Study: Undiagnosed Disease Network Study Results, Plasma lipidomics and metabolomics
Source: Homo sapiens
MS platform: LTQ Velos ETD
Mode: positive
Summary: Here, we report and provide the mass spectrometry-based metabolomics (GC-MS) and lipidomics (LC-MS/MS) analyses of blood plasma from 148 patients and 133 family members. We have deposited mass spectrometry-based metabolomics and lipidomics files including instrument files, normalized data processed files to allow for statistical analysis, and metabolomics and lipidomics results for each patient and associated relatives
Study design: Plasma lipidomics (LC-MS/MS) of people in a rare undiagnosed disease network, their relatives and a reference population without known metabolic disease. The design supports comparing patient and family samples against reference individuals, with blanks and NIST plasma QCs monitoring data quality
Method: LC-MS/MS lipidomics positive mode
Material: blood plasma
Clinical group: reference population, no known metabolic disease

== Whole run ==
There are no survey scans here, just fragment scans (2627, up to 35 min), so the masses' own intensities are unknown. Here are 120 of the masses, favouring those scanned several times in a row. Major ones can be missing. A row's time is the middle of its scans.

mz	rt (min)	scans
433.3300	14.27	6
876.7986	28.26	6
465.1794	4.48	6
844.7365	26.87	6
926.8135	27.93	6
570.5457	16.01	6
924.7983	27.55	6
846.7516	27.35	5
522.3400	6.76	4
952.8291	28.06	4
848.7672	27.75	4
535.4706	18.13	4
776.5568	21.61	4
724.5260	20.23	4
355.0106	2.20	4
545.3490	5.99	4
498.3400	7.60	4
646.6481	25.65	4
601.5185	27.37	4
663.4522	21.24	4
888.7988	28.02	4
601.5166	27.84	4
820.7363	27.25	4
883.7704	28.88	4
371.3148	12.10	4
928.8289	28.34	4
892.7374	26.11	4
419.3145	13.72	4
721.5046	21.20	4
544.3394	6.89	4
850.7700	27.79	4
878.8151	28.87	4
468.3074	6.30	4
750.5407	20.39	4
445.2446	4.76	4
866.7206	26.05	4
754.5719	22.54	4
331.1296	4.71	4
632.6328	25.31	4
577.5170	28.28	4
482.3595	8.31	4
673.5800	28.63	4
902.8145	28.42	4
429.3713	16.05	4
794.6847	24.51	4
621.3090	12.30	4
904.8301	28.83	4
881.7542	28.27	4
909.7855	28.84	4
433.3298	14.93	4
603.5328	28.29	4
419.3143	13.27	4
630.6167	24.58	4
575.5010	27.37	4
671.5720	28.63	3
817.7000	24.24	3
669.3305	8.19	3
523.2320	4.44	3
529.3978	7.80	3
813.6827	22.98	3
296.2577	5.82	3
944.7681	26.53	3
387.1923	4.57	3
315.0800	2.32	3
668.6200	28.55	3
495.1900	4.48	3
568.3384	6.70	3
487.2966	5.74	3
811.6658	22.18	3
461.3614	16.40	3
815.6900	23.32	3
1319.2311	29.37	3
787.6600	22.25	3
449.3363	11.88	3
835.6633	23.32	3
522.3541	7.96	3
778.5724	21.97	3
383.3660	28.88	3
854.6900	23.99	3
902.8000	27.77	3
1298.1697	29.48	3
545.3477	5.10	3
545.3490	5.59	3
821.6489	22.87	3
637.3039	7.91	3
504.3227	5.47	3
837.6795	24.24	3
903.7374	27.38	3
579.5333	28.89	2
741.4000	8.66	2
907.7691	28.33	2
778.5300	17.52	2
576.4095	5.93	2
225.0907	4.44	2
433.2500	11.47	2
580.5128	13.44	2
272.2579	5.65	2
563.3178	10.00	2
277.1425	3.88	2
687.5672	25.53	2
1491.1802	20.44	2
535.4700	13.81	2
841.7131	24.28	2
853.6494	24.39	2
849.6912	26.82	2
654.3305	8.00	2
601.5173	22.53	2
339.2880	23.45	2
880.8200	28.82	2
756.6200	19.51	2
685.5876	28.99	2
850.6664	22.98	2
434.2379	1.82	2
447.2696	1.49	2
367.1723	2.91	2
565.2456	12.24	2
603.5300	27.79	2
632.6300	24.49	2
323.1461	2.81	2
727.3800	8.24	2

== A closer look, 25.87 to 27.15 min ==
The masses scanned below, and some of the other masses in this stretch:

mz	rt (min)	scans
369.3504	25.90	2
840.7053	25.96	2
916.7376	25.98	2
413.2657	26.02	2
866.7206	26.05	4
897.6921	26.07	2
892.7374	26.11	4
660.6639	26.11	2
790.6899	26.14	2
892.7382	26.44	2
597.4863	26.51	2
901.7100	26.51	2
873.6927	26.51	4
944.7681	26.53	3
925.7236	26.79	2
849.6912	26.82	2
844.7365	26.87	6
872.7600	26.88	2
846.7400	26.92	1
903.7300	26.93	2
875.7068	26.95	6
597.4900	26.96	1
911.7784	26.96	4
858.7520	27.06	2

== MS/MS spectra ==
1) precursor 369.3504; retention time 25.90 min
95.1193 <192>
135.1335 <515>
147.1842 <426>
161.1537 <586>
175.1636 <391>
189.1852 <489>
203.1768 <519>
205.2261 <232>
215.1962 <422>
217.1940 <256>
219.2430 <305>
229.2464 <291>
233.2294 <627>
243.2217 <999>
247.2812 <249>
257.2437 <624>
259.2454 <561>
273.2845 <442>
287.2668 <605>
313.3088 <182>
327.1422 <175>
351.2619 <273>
Best ion formula, uncertain: C27H45+. A better scan would help confirm this. Much of the strong signal is not assigned to this ion.

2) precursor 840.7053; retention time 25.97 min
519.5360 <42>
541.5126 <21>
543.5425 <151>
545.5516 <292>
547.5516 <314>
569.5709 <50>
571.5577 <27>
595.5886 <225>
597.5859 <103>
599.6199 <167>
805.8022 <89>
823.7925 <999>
Best ion formula, uncertain: C53H94NO6+.

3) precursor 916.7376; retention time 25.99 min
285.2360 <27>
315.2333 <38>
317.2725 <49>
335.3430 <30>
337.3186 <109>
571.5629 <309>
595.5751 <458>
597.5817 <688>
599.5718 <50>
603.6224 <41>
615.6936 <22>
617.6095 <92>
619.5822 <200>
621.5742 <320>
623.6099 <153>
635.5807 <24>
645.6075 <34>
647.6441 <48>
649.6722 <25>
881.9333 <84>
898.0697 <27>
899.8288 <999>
Best ion formula, uncertain: C59H98NO6+.

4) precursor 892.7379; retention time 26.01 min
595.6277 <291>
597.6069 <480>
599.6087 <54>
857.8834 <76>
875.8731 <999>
Composition C57H98NO6+; not identified further. A better scan would help confirm this. Much of the strong signal is not assigned to this ion.

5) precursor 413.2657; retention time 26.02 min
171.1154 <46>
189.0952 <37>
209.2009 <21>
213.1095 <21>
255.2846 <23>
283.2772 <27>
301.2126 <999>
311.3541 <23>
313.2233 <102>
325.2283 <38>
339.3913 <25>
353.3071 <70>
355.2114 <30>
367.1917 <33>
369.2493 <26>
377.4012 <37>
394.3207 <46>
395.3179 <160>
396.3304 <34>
Best ion formula, uncertain: C24H38NaO4+. (p = 0.71).
Annotated peaks:
  301.2126 = C18H30NaO2+ loss of C6H8O2

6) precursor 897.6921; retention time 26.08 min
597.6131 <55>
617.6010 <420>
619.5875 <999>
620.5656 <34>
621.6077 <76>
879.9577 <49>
Composition C57H94NaO6+; not identified further. Another ion of the same compound would help confirm this.

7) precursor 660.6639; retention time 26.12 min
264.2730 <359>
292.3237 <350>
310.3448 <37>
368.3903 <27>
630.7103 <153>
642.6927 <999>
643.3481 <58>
Composition C44H86NO2+; not identified further. A better scan would help confirm this. Much of the strong signal is not assigned to this ion.

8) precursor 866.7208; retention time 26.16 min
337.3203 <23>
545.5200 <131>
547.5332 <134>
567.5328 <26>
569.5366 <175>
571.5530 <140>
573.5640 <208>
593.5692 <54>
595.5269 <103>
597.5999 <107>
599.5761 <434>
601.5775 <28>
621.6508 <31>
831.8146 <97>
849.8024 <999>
Best ion formula, uncertain: C55H96NO6+. A better scan would help confirm this.

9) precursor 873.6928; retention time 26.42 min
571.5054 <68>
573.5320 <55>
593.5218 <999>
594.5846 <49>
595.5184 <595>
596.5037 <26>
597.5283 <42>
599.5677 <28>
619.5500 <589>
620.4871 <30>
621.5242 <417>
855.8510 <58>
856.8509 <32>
Composition C55H94NaO6+; not identified further. A better scan would help confirm this.

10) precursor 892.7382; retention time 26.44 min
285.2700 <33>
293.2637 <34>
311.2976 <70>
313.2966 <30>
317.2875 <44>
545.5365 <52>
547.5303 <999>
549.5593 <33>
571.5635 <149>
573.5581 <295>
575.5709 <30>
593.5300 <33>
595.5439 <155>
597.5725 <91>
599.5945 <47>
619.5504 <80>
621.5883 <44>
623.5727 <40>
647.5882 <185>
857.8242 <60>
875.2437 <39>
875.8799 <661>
Best ion formula, uncertain: C57H98NO6+. (p = 0.78).
Annotated peaks:
  599.5945 = C38H79O4+
  595.5439 = C41H71O2+
  573.5581 = C39H73O2+
  571.5635 = C36H75O4+

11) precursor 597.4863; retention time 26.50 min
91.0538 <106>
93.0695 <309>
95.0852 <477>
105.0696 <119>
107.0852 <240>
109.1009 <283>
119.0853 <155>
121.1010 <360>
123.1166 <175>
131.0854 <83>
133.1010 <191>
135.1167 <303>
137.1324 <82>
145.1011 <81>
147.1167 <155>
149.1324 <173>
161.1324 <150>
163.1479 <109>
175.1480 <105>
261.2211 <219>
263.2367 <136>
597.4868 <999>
Best ion formula, uncertain: C39H65O4+.
Annotated peaks:
  597.4868 = precursor
  263.2367 = C18H31O+
  261.2211 = C18H29O+
  175.1480 = C13H19+
  163.1479 = C12H19+
  161.1324 = C12H17+
  149.1324 = C11H17+
  147.1167 = C11H15+
  145.1011 = C11H13+
  137.1324 = C10H17+
  135.1167 = C10H15+
  133.1010 = C10H13+
  131.0854 = C10H11+
  123.1166 = C9H15+
  121.1010 = C9H13+
  119.0853 = C9H11+
  109.1009 = C8H13+
  107.0852 = C8H11+
  105.0696 = C8H9+
  95.0852 = C7H11+
  93.0695 = C7H9+
  91.0538 = C7H7+

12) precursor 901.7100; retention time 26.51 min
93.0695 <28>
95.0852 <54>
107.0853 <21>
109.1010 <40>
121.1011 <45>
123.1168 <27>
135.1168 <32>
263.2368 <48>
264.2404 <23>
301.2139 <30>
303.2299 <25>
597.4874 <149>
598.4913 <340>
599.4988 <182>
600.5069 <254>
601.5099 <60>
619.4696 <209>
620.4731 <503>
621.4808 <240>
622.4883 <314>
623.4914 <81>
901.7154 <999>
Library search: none. No formula scored well. Small ions: 135.1168 C10H15+, 123.1168 C9H15+, 121.1011 C9H13+, 109.1010 C8H13+, 95.0852 C7H11+, 93.0695 C7H9+.

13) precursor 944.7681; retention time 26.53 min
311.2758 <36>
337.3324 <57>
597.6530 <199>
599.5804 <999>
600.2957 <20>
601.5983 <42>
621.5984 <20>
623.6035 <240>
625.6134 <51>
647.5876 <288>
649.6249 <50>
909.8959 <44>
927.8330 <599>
Composition C61H102NO6+; not identified further. A better scan would help confirm this.

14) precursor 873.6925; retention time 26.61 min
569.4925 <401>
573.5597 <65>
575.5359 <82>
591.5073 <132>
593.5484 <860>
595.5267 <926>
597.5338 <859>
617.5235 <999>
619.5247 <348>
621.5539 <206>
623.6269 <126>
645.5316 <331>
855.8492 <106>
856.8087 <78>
C55H94NaO6+; most likely C55H94O6 as [M+Na]+. No structure assigned. A better scan would help confirm this. (p = 0.87).
Annotated peaks:
  619.5247 = C37H72NaO5+
  617.5235 = C41H70NaO2+
  575.5359 = C36H72NaO3+
  569.4925 = C38H65O3+

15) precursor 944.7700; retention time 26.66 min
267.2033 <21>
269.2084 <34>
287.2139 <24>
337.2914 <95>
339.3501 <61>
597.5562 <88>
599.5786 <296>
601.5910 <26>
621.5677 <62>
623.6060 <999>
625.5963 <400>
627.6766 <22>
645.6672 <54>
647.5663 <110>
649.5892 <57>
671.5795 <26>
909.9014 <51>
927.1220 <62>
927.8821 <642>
Composition C61H102NO6+; not identified further. A better scan would help confirm this.

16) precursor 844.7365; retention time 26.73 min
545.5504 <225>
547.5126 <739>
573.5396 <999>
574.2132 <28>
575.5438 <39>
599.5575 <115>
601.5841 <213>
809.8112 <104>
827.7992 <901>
Best ion formula, uncertain: C53H98NO6+.

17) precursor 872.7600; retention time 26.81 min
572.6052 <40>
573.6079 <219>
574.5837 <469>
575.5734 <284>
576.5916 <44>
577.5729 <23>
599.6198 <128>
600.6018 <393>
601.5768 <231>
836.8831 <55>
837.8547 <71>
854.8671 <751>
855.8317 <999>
Best ion formula, uncertain: C55H100NO6+. The selected precursor is its M+2 isotope peak.

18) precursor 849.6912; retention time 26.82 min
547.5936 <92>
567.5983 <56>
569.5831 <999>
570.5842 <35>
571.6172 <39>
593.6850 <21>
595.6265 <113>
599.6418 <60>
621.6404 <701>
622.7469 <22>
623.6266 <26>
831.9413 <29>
Best ion formula, uncertain: C53H94NaO6+.
Annotated peaks:
  569.5831 = C37H77O3+

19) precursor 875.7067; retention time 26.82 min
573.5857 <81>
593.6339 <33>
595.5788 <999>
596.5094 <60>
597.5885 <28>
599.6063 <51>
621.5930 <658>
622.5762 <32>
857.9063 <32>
Best ion formula, uncertain: C55H96NaO6+.
Annotated peaks:
  599.6063 = C40H80NaO+

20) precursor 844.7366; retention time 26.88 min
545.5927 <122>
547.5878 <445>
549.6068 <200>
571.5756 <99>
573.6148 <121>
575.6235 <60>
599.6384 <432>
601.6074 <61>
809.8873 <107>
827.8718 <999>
Composition C53H98NO6+; not identified further. A better scan would help confirm this.

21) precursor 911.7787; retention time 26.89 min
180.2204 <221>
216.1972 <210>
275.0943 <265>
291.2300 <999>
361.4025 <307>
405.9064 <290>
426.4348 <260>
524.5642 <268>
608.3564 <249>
Best ion formula, uncertain: C57H103N2O6+. Another ion of the same compound would help confirm this.

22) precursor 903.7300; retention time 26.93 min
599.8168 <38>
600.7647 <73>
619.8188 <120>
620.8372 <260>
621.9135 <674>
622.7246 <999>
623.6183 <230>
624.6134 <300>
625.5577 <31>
Composition C57H98NaO6+; not identified further. The selected precursor is its M+2 isotope peak.

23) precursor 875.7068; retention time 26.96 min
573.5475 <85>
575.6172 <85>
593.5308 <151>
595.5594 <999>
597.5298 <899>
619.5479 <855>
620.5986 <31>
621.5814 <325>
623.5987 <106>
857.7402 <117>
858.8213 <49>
Composition C55H96NaO6+; not identified further. A better scan would help confirm this.

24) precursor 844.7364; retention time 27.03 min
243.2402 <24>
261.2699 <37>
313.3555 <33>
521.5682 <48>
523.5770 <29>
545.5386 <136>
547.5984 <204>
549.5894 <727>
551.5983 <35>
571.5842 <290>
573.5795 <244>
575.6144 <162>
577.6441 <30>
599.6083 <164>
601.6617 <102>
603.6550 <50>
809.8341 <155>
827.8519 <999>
Best ion formula, uncertain: C53H98NO6+. A better scan would help confirm this.

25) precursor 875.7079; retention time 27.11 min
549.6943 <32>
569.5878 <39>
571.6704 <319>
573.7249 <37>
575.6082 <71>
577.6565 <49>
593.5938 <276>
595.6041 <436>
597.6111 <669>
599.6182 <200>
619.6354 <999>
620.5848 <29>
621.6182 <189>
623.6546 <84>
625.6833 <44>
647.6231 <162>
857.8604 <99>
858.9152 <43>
Composition C55H96NaO6+; not identified further. A better scan would help confirm this.

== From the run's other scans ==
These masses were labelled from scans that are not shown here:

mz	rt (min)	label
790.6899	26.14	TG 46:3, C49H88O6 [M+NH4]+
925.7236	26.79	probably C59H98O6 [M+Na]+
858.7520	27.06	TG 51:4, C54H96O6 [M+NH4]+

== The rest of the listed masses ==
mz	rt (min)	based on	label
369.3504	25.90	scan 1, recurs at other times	tentatively C27H45+ (the spectrum may be mixed) (perhaps background, or a peak's tail)
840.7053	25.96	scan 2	tentatively C53H94NO6+
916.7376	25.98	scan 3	tentatively C59H98NO6+
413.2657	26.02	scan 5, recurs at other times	tentatively C24H38NaO4+ (perhaps background, or a peak's tail)
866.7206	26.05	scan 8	tentatively C55H96NO6+
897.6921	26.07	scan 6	probably C57H94NaO6+
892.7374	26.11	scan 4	probably C57H98NO6+ (the spectrum may be mixed)
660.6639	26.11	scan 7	probably C44H86NO2+ (the spectrum may be mixed)
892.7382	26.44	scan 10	tentatively C57H98NO6+
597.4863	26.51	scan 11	tentatively C39H65O4+
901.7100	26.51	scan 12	unknown
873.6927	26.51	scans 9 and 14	probably C55H94O6 [M+Na]+
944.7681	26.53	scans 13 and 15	probably C61H102NO6+
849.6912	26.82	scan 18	tentatively C53H94NaO6+
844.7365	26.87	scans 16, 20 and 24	tentatively C53H98NO6+
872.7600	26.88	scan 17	perhaps an isotope peak of C55H100NO6+
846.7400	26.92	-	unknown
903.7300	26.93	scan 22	perhaps an isotope peak of C57H98NaO6+
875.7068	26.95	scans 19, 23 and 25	tentatively C55H96NaO6+
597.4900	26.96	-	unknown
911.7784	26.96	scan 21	tentatively C57H103N2O6+